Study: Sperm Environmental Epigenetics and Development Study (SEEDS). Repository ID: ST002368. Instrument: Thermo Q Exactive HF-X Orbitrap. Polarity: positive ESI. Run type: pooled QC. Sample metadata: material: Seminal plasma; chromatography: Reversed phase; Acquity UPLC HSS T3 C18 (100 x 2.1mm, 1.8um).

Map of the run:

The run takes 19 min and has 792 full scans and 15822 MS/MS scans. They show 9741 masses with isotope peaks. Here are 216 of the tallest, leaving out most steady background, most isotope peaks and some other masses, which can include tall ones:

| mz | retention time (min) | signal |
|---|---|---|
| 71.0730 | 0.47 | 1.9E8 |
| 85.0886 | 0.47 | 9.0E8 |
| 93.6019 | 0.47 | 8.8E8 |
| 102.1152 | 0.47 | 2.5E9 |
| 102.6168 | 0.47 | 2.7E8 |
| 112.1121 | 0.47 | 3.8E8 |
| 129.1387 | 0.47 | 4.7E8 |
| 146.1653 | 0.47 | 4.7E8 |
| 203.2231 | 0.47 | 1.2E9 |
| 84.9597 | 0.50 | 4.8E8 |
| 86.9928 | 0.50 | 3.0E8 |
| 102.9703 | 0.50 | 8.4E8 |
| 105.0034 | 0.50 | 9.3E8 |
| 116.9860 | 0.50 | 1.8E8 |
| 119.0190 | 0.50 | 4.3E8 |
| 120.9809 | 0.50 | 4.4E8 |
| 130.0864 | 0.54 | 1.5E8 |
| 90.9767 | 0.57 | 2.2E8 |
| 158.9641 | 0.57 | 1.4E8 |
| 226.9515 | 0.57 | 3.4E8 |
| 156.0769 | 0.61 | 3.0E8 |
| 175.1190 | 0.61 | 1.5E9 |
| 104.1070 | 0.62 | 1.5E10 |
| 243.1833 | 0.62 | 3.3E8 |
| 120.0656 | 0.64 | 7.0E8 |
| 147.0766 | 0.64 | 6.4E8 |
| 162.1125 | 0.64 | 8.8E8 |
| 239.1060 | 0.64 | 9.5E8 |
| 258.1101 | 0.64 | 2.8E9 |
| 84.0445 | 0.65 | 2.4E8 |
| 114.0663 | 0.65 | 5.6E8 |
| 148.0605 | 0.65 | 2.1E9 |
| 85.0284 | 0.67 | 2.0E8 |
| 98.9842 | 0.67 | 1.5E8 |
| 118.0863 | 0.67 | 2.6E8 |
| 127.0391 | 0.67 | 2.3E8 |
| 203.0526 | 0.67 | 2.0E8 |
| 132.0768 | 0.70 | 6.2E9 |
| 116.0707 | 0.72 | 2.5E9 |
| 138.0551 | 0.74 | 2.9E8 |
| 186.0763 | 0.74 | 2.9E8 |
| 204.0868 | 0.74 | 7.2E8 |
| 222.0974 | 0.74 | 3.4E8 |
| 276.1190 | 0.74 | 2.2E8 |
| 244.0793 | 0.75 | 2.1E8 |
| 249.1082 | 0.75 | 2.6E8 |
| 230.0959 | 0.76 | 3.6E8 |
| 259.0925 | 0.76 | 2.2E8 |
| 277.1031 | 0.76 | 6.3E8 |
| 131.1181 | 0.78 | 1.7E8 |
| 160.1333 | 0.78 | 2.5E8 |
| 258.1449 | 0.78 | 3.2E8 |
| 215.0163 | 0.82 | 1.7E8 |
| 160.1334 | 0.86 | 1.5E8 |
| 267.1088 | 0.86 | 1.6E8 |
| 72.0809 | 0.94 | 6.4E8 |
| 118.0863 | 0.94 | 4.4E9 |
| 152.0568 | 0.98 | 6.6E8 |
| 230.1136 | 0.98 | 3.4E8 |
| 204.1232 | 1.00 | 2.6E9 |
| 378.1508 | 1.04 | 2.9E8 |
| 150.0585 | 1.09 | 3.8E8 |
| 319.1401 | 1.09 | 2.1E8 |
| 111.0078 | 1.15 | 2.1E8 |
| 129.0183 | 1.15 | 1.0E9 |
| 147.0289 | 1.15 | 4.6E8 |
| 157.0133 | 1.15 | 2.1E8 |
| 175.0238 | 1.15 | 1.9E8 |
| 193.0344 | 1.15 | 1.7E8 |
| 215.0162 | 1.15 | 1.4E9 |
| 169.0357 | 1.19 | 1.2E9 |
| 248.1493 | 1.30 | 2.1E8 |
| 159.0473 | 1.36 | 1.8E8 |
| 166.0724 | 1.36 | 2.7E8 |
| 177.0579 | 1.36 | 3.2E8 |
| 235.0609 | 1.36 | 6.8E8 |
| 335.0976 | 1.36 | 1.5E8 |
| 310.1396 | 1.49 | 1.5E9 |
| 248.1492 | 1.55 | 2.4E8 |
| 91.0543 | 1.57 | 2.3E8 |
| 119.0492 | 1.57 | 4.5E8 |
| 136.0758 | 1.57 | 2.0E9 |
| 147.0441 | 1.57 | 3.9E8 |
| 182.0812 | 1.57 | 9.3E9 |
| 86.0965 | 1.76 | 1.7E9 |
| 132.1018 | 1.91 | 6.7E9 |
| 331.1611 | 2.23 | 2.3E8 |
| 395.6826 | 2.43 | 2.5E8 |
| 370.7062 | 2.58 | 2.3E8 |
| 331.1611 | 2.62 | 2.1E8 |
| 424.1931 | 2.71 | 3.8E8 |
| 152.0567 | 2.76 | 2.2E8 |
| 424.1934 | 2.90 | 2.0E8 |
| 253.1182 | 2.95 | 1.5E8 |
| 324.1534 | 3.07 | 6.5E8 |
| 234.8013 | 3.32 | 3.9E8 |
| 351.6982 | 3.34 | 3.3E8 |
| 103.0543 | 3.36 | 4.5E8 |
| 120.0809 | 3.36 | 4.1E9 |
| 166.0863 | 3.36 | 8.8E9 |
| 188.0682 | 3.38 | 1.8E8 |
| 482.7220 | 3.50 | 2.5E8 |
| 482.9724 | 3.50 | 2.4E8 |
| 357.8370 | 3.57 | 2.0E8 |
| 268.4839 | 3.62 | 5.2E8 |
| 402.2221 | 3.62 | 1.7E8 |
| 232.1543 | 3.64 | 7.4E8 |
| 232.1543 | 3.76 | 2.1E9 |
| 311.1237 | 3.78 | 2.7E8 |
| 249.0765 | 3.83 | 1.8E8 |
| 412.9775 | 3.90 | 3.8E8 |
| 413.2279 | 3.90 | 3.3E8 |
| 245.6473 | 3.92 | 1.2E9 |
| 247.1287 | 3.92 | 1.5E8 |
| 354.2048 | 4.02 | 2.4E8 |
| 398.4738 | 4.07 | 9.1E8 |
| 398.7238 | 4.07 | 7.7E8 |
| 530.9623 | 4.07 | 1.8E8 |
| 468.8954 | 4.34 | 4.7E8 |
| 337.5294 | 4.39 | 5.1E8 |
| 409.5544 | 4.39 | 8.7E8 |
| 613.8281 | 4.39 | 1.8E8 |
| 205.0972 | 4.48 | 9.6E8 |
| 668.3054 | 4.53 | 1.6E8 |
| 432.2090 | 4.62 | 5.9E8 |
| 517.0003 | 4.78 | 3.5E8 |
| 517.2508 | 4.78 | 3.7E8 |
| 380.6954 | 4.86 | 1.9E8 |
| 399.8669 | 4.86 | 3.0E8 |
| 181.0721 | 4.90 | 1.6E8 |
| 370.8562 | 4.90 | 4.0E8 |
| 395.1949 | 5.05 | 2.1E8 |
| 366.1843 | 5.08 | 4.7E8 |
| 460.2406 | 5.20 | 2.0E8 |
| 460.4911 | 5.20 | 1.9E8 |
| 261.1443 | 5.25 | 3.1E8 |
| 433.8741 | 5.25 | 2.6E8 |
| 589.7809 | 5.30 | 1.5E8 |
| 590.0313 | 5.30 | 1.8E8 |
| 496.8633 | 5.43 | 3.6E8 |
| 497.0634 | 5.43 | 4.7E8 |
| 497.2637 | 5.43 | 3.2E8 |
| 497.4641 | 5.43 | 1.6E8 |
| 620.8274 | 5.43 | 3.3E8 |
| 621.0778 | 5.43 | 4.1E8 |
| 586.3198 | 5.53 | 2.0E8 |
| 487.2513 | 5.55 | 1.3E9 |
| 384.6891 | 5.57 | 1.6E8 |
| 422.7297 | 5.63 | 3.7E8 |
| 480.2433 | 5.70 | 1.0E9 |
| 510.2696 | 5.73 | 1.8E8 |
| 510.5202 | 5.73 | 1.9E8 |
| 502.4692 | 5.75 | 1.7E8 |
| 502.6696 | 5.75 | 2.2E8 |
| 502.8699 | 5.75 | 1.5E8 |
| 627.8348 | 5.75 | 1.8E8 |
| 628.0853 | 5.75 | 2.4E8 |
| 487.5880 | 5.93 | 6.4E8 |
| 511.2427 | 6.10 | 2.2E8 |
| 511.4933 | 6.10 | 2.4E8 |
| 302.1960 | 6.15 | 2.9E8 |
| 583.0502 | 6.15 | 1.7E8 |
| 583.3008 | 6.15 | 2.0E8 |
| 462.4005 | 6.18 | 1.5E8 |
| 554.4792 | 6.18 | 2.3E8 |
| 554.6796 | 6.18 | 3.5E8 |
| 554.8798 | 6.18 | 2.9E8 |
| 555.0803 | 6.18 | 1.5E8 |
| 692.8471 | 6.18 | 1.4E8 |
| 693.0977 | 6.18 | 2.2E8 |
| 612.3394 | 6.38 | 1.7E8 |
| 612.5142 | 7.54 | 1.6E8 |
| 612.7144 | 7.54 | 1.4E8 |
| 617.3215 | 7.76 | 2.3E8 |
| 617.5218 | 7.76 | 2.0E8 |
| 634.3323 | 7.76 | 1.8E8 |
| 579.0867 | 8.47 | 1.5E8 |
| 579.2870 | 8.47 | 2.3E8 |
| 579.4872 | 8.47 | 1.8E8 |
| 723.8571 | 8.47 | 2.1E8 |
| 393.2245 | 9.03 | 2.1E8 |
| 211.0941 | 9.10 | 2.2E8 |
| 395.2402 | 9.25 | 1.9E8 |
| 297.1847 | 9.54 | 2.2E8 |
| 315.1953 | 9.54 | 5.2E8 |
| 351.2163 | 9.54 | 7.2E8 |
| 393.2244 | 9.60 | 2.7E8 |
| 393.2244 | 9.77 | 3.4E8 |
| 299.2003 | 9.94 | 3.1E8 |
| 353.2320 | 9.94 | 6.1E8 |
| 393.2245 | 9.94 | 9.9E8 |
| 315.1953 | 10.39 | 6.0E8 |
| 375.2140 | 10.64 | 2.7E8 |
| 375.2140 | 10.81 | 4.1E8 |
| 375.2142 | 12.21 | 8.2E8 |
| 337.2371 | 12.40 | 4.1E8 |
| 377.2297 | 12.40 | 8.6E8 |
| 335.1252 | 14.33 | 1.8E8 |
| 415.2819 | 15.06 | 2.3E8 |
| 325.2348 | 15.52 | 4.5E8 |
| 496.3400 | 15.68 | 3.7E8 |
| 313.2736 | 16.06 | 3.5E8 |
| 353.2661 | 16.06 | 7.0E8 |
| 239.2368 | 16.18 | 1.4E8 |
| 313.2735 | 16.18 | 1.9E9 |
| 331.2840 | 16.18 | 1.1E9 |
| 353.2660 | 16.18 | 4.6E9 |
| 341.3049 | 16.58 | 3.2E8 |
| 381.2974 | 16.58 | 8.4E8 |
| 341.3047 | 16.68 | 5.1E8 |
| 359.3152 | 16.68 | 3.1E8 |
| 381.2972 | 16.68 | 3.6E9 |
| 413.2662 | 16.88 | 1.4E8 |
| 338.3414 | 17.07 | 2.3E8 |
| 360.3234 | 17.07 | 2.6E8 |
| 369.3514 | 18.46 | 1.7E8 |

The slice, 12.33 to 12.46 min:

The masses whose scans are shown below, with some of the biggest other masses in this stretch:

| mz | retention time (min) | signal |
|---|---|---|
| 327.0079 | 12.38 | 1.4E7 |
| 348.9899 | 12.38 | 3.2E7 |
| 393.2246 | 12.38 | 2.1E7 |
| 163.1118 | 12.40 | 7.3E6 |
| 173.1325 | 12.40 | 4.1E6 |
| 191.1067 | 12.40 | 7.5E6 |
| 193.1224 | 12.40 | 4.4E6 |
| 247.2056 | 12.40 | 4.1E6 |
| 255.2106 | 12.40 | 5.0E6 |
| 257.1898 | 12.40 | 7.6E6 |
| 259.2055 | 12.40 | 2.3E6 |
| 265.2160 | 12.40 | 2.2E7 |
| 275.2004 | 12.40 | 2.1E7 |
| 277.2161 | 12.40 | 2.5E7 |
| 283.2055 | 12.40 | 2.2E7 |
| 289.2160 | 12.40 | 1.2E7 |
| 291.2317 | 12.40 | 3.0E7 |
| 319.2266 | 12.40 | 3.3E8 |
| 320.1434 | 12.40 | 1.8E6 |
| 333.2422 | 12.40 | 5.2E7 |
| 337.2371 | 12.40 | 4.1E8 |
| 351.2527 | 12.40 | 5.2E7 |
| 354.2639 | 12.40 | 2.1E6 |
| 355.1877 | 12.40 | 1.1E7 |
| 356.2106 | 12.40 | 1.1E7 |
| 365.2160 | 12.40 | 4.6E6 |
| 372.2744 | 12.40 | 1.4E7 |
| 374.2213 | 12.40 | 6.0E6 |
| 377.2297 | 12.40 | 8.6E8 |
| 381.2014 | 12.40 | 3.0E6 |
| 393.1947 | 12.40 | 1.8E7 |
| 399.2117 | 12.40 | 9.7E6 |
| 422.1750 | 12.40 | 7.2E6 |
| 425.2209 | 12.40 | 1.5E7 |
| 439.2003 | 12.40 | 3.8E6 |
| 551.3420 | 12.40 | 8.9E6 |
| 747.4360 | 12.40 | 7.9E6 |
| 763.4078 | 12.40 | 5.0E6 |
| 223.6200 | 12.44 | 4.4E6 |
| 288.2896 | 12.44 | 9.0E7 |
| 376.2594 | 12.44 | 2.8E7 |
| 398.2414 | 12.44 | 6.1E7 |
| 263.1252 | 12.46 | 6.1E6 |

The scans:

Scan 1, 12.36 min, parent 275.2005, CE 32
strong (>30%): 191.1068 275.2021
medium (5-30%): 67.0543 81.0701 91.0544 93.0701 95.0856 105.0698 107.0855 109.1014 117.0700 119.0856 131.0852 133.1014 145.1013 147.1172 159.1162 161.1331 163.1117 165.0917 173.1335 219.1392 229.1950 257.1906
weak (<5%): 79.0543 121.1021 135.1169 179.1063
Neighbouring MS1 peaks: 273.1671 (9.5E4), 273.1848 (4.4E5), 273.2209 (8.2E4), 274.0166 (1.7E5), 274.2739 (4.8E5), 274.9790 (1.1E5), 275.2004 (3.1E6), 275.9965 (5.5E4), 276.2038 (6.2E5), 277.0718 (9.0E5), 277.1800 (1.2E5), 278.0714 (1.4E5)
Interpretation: The ion is C18H27O2+.
Peak assignments:
- m/z 67.0543 C5H7+
- m/z 79.0543 C6H7+
- m/z 81.0701 C6H9+
- m/z 91.0544 C7H7+
- m/z 93.0701 C7H9+
- m/z 95.0856 C7H11+
- m/z 105.0698 C8H9+
- m/z 107.0855 C8H11+
- m/z 109.1014 C8H13+
- m/z 117.0700 C9H9+
- m/z 119.0856 C9H11+
- m/z 121.1021 C9H13+
- m/z 131.0852 C10H11+
- m/z 133.1014 C10H13+
- m/z 135.1169 C10H15+
- m/z 145.1013 C11H13+
- m/z 147.1172 C11H15+
- m/z 159.1162 C12H15+
- m/z 161.1331 C12H17+
- m/z 163.1117 C11H15O+
- m/z 165.0917 C10H13O2+
- m/z 173.1335 C13H17+
- m/z 179.1063 C11H15O2+
- m/z 191.1068 C12H15O2+
- m/z 229.1950 C17H25+
- m/z 257.1906 C18H25O+
- m/z 275.2021 C18H27O2+ (precursor)

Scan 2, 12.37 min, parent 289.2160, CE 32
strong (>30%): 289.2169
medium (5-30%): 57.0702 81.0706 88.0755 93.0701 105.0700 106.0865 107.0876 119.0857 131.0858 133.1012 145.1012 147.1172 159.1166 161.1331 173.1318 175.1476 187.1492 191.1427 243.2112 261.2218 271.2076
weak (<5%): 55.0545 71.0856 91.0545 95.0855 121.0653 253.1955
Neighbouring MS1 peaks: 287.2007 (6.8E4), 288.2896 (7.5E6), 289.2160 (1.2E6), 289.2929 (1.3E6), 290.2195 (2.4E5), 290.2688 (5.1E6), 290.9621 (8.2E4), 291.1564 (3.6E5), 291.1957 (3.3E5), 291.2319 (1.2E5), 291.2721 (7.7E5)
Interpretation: Mass differences fit CO to 261.2218, CH2O2 to 243.2112. Low-mass fragments fit 161.1331 C12H17+, 159.1166 C12H15+, 147.1172 C11H15+, 145.1012 C11H13+, 133.1012 C10H13+, 131.0858 C10H11+, 121.0653 C8H9O+, 119.0857 C9H11+, 105.0700 C8H9+, 95.0855 C7H11+, 93.0701 C7H9+, 91.0545 C7H7+, 88.0755 C4H10NO+, 81.0706 C6H9+, 71.0856 C5H11+, 57.0702 C4H9+, 55.0545 C4H7+. Commonly read as 91.0545 (benzyl or tropylium), though other structures fit. No confident formula. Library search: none. The spectrum may be mixed.

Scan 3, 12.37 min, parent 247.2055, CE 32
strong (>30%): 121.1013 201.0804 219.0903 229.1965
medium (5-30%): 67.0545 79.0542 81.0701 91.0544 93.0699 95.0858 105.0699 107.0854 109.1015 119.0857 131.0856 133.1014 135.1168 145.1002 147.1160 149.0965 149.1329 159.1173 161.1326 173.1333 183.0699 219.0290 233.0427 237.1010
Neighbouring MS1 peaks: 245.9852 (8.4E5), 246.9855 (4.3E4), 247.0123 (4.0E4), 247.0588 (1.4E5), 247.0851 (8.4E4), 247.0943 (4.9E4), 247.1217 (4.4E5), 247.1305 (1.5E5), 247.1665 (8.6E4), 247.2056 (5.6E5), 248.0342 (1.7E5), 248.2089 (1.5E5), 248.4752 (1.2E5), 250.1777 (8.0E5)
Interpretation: Low-mass fragments fit 173.1333 C13H17+, 161.1326 C12H17+, 159.1173 C12H15+, 149.1329 C11H17+, 149.0965 C10H13O+, 135.1168 C10H15+, 133.1014 C10H13+, 131.0856 C10H11+, 121.1013 C9H13+, 119.0857 C9H11+, 109.1015 C8H13+, 107.0854 C8H11+, 105.0699 C8H9+, 95.0858 C7H11+, 93.0699 C7H9+, 91.0544 C7H7+, 81.0701 C6H9+, 79.0542 C6H7+, 67.0545 C5H7+. No confident formula. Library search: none. The spectrum may be mixed.

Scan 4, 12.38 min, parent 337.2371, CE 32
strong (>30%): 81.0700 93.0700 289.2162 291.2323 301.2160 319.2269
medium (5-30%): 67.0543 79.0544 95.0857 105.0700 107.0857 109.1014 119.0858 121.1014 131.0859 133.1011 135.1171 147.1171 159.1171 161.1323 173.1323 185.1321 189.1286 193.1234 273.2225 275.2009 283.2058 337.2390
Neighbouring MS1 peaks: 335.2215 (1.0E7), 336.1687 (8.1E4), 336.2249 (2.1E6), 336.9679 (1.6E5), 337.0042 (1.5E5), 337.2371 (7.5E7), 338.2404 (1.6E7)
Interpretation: The ion is C20H33O4+.
Peak assignments:
- m/z 67.0543 C5H7+
- m/z 79.0544 C6H7+
- m/z 81.0700 C6H9+
- m/z 93.0700 C7H9+
- m/z 95.0857 C7H11+
- m/z 105.0700 C8H9+
- m/z 107.0857 C8H11+
- m/z 109.1014 C8H13+
- m/z 119.0858 C9H11+
- m/z 121.1014 C9H13+
- m/z 131.0859 C10H11+
- m/z 133.1011 C10H13+
- m/z 135.1171 C10H15+
- m/z 147.1171 C11H15+
- m/z 159.1171 C12H15+
- m/z 161.1323 C12H17+
- m/z 173.1323 C13H17+
- m/z 185.1321 C14H17+
- m/z 193.1234 C12H17O2+
- m/z 273.2225 C19H29O+
- m/z 275.2009 C18H27O2+
- m/z 283.2058 C20H27O+
- m/z 289.2162 C19H29O2+
- m/z 291.2323 C19H31O2+
- m/z 301.2160 C20H29O2+
- m/z 319.2269 C20H31O3+
- m/z 337.2390 C20H33O4+ (precursor)

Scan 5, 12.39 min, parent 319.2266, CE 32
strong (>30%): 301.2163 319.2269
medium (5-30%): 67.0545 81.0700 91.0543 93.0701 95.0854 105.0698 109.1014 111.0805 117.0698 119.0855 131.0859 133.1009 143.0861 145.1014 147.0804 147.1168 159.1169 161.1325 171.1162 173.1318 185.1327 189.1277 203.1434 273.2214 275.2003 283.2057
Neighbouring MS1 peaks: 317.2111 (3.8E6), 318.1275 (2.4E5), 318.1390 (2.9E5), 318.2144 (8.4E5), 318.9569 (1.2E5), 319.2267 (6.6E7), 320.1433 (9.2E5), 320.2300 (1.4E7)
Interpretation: Elutes with scan 4, and the two masses fit one molecule, C20H32O4, as [M+H]+ there and [M+H-H2O]+ here. The ion is then C20H31O3+.
Peak assignments:
- m/z 67.0545 C5H7+
- m/z 81.0700 C6H9+
- m/z 91.0543 C7H7+
- m/z 93.0701 C7H9+
- m/z 95.0854 C7H11+
- m/z 105.0698 C8H9+
- m/z 109.1014 C8H13+
- m/z 111.0805 C7H11O+
- m/z 117.0698 C9H9+
- m/z 119.0855 C9H11+
- m/z 131.0859 C10H11+
- m/z 133.1009 C10H13+
- m/z 143.0861 C11H11+
- m/z 145.1014 C11H13+
- m/z 147.0804 C10H11O+
- m/z 147.1168 C11H15+
- m/z 159.1169 C12H15+
- m/z 161.1325 C12H17+
- m/z 171.1162 C13H15+
- m/z 173.1318 C13H17+
- m/z 185.1327 C14H17+
- m/z 189.1277 C13H17O+
- m/z 203.1434 C14H19O+
- m/z 273.2214 C19H29O+
- m/z 275.2003 C18H27O2+
- m/z 283.2057 C20H27O+
- m/z 301.2163 C20H29O2+
- m/z 319.2269 C20H31O3+ (precursor)

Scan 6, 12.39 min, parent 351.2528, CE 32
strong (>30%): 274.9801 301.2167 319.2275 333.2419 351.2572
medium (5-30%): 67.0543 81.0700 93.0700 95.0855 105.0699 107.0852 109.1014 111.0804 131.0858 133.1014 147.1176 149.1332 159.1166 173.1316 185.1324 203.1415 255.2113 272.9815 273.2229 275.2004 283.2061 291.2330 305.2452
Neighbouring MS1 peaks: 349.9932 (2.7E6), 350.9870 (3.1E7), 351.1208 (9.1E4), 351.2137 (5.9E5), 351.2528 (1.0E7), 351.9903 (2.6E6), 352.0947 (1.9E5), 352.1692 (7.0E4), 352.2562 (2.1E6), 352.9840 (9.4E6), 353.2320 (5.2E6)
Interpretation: Mass differences fit H2O to 333.2419, CH4O to 319.2275. Formula candidates: C21H35O4+, score 0.97. Under C21H35O4+: fragments: 333.2419 C21H33O3+, 319.2275 C20H31O3+, 301.2167 C20H29O2+, 291.2330 C19H31O2+, 283.2061 C20H27O+, 275.2004 C18H27O2+, 255.2113 C19H27+, 185.1324 C14H17+, 159.1166 C12H15+, 149.1332 C11H17+, 147.1176 C11H15+, 133.1014 C10H13+, 131.0858 C10H11+, 111.0804 C7H11O+, 109.1014 C8H13+, 107.0852 C8H11+, 105.0699 C8H9+, 95.0855 C7H11+, 93.0700 C7H9+, 81.0700 C6H9+, 67.0543 C5H7+. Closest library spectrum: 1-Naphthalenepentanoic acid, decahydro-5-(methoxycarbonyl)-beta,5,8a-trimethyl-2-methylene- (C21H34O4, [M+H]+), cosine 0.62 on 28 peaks; too weak to name it. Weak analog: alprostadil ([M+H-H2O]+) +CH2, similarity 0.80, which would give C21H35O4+. The spectrum may be mixed.

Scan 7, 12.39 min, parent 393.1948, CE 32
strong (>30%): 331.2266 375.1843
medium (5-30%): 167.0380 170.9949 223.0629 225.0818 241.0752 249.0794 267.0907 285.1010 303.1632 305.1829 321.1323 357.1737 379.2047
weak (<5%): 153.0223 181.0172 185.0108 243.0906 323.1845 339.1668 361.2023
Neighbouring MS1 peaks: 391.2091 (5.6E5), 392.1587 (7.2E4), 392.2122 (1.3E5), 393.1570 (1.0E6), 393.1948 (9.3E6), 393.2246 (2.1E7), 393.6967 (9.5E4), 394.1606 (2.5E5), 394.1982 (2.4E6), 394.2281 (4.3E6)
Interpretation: Mass differences fit H2O to 375.1843. No confident formula. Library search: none. The spectrum may be mixed.

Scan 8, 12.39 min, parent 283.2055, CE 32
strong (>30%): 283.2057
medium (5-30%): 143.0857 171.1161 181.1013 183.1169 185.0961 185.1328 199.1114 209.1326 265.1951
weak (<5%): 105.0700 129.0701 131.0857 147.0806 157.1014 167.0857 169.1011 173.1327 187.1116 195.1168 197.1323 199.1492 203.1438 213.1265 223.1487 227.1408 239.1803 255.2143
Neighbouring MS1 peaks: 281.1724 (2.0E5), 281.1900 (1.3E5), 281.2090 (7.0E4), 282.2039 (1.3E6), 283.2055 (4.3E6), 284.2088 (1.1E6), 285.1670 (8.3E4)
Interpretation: Elutes with scan 4, which has this ion among its fragments, so it may be a piece broken off in the ion source. Going by this scan only: The ion is C20H27O+.
Peak assignments:
- m/z 105.0700 C8H9+
- m/z 129.0701 C10H9+
- m/z 131.0857 C10H11+
- m/z 143.0857 C11H11+
- m/z 147.0806 C10H11O+
- m/z 157.1014 C12H13+
- m/z 167.0857 C13H11+
- m/z 169.1011 C13H13+
- m/z 171.1161 C13H15+
- m/z 173.1327 C13H17+
- m/z 181.1013 C14H13+
- m/z 183.1169 C14H15+
- m/z 185.0961 C13H13O+
- m/z 185.1328 C14H17+
- m/z 187.1116 C13H15O+
- m/z 195.1168 C15H15+
- m/z 197.1323 C15H17+
- m/z 199.1114 C14H15O+
- m/z 199.1492 C15H19+
- m/z 203.1438 C14H19O+
- m/z 209.1326 C16H17+
- m/z 223.1487 C17H19+
- m/z 239.1803 C18H23+
- m/z 265.1951 C20H25+
- m/z 283.2057 C20H27O+ (precursor)

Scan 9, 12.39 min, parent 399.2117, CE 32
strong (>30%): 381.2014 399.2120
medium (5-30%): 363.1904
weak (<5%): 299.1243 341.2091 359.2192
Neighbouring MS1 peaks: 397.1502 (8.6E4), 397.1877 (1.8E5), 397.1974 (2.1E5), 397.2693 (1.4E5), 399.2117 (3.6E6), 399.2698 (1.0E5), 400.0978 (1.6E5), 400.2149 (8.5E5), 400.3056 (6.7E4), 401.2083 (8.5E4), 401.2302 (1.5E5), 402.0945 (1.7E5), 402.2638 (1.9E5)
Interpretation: Mass differences fit H2O to 381.2014, 2 H2O to 363.1904. No confident formula. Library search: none.

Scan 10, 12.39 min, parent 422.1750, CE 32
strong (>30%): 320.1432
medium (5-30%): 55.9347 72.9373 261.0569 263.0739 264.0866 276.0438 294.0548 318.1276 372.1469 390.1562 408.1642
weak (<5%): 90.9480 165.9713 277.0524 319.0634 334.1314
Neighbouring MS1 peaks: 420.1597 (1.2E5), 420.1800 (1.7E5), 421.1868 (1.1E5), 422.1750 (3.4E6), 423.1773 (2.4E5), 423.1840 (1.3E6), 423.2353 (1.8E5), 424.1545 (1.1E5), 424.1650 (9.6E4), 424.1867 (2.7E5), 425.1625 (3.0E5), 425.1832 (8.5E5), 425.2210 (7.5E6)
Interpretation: Likely iron adduct ion: FeC16H35N4O3Cl+.

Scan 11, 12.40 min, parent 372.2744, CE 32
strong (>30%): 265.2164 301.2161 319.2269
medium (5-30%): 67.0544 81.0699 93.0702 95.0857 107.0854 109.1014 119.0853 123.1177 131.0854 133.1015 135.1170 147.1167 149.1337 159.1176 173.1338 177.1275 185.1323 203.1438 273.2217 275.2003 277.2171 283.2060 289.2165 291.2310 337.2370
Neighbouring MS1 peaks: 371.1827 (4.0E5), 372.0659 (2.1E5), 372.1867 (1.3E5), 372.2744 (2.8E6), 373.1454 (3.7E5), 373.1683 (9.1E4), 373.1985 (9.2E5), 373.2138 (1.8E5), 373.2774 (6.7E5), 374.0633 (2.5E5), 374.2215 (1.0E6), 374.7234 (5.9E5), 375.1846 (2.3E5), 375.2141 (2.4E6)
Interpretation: Likely formula C20H34O5 ([M+NH4]+, ion C20H38NO5+).
Peak assignments:
- m/z 67.0544 C5H7+
- m/z 81.0699 C6H9+
- m/z 93.0702 C7H9+
- m/z 95.0857 C7H11+
- m/z 107.0854 C8H11+
- m/z 109.1014 C8H13+
- m/z 119.0853 C9H11+
- m/z 123.1177 C9H15+
- m/z 131.0854 C10H11+
- m/z 133.1015 C10H13+
- m/z 135.1170 C10H15+
- m/z 147.1167 C11H15+
- m/z 159.1176 C12H15+
- m/z 177.1275 C12H17O+
- m/z 185.1323 C14H17+
- m/z 203.1438 C14H19O+
- m/z 265.2164 C17H29O2+
- m/z 273.2217 C19H29O+
- m/z 275.2003 C18H27O2+
- m/z 277.2171 C18H29O2+
- m/z 283.2060 C20H27O+
- m/z 289.2165 C19H29O2+
- m/z 301.2161 C20H29O2+
- m/z 319.2269 C20H31O3+
- m/z 337.2370 C20H33O4+

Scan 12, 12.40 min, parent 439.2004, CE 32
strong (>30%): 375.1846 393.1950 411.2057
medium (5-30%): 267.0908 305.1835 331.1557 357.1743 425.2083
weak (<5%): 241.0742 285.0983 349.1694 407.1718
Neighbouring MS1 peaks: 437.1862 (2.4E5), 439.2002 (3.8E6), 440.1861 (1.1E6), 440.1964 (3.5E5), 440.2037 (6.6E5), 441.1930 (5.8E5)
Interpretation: Mass differences fit CO to 411.2057, CH2O2 to 393.1950, CH2O2 + H2O to 375.1846. No confident formula. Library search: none.

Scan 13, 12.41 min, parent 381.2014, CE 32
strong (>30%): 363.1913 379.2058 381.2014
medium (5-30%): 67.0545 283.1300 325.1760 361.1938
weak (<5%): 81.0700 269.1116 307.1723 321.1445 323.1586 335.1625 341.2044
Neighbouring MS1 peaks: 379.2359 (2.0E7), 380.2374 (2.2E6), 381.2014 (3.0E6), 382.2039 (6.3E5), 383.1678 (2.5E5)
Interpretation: Elutes with scan 4, and the two masses fit one molecule, C20H32O4, as [M+H]+ there and [M+2Na-H]+ here. From this scan alone: Mass differences fit H2O to 363.1913. Low-mass fragments fit 81.0700 C6H9+, 67.0545 C5H7+. No confident formula. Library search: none.

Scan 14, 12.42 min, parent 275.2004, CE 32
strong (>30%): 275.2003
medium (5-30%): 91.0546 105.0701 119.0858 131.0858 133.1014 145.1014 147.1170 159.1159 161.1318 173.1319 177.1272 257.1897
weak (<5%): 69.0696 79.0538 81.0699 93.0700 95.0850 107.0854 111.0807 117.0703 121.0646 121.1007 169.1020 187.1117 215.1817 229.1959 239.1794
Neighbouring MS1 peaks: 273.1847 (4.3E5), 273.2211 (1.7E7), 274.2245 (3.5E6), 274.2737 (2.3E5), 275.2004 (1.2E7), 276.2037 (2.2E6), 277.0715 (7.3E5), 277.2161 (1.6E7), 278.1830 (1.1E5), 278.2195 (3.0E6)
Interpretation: Comes out with scan 11, whose fragments include this mass, so it may be a piece broken off in the ion source. Without that clue: The ion is C18H27O2+. Likely class: Fatty Acyls.
Peak assignments:
- m/z 69.0696 C5H9+
- m/z 79.0538 C6H7+
- m/z 81.0699 C6H9+
- m/z 91.0546 C7H7+
- m/z 93.0700 C7H9+
- m/z 95.0850 C7H11+
- m/z 105.0701 C8H9+
- m/z 107.0854 C8H11+
- m/z 111.0807 C7H11O+
- m/z 117.0703 C9H9+
- m/z 119.0858 C9H11+
- m/z 121.0646 C8H9O+
- m/z 121.1007 C9H13+
- m/z 131.0858 C10H11+
- m/z 133.1014 C10H13+
- m/z 145.1014 C11H13+
- m/z 147.1170 C11H15+
- m/z 161.1318 C12H17+
- m/z 173.1319 C13H17+
- m/z 177.1272 C12H17O+
- m/z 187.1117 C13H15O+
- m/z 229.1959 C17H25+
- m/z 239.1794 C18H23+
- m/z 257.1897 C18H25O+
- m/z 275.2003 C18H27O2+ (precursor)

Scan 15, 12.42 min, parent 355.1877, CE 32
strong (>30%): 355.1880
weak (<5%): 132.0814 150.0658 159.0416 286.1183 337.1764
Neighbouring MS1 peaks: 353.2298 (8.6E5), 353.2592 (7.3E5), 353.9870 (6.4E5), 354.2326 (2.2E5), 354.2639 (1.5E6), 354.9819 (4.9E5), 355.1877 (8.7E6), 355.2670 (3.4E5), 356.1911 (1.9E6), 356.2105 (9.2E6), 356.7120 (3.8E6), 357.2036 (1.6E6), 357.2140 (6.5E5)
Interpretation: [M+Na]+ of C20H28O4; best candidate, uncertain: PGB3 (LMFA03010141), CCC=CCC(O)C=CC1=C(CC=CCCCC(=O)O)C(=O)CC1.
Structure candidates for C20H28O4 [M+Na]+, most likely first:
- PGB3 (LMFA03010141), CCC=CCC(O)C=CC1=C(CC=CCCCC(=O)O)C(=O)CC1, p=0.58
- Prostaglandin J3, CCC=CCC(O)C=CC1C(=O)C=CC1CC=CCCCC(=O)O, p=0.27
- none of these, p=0.15
Peak assignments:
- m/z 159.0416 C8H8NaO2+
- m/z 286.1183 C15H19NaO4+•
- m/z 337.1764 C20H26NaO3+
- m/z 355.1880 C20H28NaO4+ (precursor)

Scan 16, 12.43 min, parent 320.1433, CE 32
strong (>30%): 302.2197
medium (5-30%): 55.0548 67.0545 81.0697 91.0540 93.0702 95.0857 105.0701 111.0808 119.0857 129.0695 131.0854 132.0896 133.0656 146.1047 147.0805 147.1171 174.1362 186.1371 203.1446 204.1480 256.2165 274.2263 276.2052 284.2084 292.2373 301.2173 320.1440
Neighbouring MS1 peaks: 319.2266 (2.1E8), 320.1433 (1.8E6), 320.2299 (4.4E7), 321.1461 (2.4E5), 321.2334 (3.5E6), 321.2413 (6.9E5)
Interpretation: Low-mass fragments fit 147.1171 C11H15+, 131.0854 C10H11+, 129.0695 C10H9+, 119.0857 C9H11+, 111.0808 C7H11O+, 105.0701 C8H9+, 95.0857 C7H11+, 93.0702 C7H9+, 91.0540 C7H7+, 81.0697 C6H9+, 67.0545 C5H7+, 55.0548 C4H7+. No confident formula. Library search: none. The spectrum may be mixed.

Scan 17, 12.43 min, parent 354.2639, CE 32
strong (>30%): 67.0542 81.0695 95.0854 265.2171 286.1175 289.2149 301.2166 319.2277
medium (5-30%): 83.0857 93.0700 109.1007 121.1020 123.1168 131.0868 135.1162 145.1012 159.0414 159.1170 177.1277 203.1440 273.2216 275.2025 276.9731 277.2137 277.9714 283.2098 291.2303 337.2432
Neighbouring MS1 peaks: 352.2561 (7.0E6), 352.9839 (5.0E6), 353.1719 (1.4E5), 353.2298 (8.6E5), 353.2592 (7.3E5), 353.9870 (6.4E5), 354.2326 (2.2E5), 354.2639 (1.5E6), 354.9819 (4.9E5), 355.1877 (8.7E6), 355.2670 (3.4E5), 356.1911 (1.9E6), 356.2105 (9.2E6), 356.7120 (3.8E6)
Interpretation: Comes out with scan 4, and the two masses fit one molecule, C20H32O4, as [M+H]+ there and [M+NH4]+ here. [M+NH4]+ of C20H32O4; best candidate, uncertain: Prostaglandin A1, CCCCCC(O)C=CC1C=CC(=O)C1CCCCCCC(=O)O.
Structure candidates for C20H32O4 [M+NH4]+, most likely first:
- Prostaglandin A1, CCCCCC(O)C=CC1C=CC(=O)C1CCCCCCC(=O)O, p=0.58
- Bicyclo Prostaglandin E1, CCCCC1C(=O)CCC2C(CCCCCCC(=O)O)C(=O)CC12, p=0.23
- CCCCCCC#CC1C(O)CC(=O)C1CCCCCCC(=O)O, p=0.06
- CCCCCC1=CCC2C(CC(=O)C2CCCCCCC(=O)O)O1, p=0.04
- none of these, p=0.09
Peak assignments:
- m/z 67.0542 C5H7+
- m/z 81.0695 C6H9+
- m/z 83.0857 C6H11+
- m/z 93.0700 C7H9+
- m/z 95.0854 C7H11+
- m/z 109.1007 C8H13+
- m/z 121.1020 C9H13+
- m/z 123.1168 C9H15+
- m/z 135.1162 C10H15+
- m/z 145.1012 C11H13+
- m/z 159.1170 C12H15+
- m/z 177.1277 C12H17O+
- m/z 265.2171 C17H29O2+
- m/z 273.2216 C19H29O+
- m/z 301.2166 C20H29O2+
- m/z 319.2277 C20H31O3+

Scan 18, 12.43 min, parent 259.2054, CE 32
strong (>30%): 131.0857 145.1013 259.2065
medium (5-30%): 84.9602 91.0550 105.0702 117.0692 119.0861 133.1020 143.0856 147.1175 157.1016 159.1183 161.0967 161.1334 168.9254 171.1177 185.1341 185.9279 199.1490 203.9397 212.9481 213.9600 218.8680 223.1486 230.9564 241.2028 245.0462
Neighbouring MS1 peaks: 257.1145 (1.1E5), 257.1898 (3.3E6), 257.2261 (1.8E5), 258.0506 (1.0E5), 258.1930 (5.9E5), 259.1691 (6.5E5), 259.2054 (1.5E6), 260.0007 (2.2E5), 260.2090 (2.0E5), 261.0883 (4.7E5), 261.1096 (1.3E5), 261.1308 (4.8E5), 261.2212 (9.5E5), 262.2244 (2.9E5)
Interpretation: The ion is C18H27O+.
Peak assignments:
- m/z 91.0550 C7H7+
- m/z 105.0702 C8H9+
- m/z 117.0692 C9H9+
- m/z 119.0861 C9H11+
- m/z 131.0857 C10H11+
- m/z 133.1020 C10H13+
- m/z 143.0856 C11H11+
- m/z 145.1013 C11H13+
- m/z 147.1175 C11H15+
- m/z 157.1016 C12H13+
- m/z 161.0967 C11H13O+
- m/z 161.1334 C12H17+
- m/z 171.1177 C13H15+
- m/z 199.1490 C15H19+
- m/z 259.2065 C18H27O+ (precursor)

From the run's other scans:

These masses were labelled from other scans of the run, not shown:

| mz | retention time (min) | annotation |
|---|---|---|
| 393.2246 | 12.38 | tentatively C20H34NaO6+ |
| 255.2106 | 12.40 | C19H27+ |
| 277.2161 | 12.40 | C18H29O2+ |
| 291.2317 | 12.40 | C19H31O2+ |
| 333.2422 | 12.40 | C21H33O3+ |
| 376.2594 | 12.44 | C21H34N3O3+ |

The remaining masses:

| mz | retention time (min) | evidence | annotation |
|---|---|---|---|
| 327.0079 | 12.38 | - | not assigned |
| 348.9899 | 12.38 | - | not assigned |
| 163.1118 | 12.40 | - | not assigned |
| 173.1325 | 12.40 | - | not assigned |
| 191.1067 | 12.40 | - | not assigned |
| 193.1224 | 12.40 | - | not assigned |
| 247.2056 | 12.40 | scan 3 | not assigned |
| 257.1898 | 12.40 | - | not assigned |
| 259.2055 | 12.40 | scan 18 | C18H27O+ |
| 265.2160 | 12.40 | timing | probably an in-source fragment of the molecule that gives 372.2744 (C20H34O5) |
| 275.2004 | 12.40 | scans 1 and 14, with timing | C18H27O2+, probably an in-source fragment of the molecule that gives 372.2744 (C20H34O5) |
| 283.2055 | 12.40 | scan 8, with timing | C20H27O+, probably an in-source fragment of the molecule that gives 372.2744 (C20H34O5) |
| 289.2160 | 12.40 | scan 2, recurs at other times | not assigned (perhaps background, or a peak's tail) |
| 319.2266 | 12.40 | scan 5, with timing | probably [M+H-H2O]+ of the molecule that gives 354.2639 (tentatively Prostaglandin A1) |
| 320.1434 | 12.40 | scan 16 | not assigned |
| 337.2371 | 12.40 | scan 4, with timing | probably [M+H]+ of the molecule that gives 354.2639 (tentatively Prostaglandin A1) |
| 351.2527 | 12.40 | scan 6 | not assigned |
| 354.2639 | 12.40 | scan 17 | tentatively Prostaglandin A1, C20H32O4 [M+NH4]+ |
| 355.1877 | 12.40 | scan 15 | tentatively PGB3 (LMFA03010141), C20H28O4 [M+Na]+ |
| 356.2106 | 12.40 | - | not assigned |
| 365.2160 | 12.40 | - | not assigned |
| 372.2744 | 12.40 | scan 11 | probably C20H34O5 [M+NH4]+ |
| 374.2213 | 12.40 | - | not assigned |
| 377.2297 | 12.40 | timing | probably [M+Na]+ of the molecule that gives 372.2744 (C20H34O5) |
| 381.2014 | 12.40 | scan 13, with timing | probably [M+2Na-H]+ of the molecule that gives 354.2639 (tentatively Prostaglandin A1) |
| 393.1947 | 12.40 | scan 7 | not assigned |
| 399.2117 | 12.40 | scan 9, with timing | probably [M+2Na-H]+ of the molecule that gives 372.2744 (C20H34O5) |
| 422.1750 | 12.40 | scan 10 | probably an iron adduct ion |
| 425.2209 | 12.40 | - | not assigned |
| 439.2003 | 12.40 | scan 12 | not assigned |
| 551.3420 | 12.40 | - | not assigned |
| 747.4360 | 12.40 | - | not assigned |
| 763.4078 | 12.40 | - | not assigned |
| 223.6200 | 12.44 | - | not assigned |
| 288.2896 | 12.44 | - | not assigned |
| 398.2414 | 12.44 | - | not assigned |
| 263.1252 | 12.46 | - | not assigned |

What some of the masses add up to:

- At 12.40 min, 4 masses probably come from one molecule, tentatively Prostaglandin A1 (C20H32O4): 354.2639 [M+NH4]+, 337.2371 [M+H]+, 319.2266 [M+H-H2O]+ and 381.2014 [M+2Na-H]+.
- At 12.40 min, 6 masses probably come from one molecule, C20H34O5: 372.2744 [M+NH4]+, 377.2297 [M+Na]+, 399.2117 [M+2Na-H]+, 265.2160 fragment, 275.2004 fragment and 283.2055 fragment.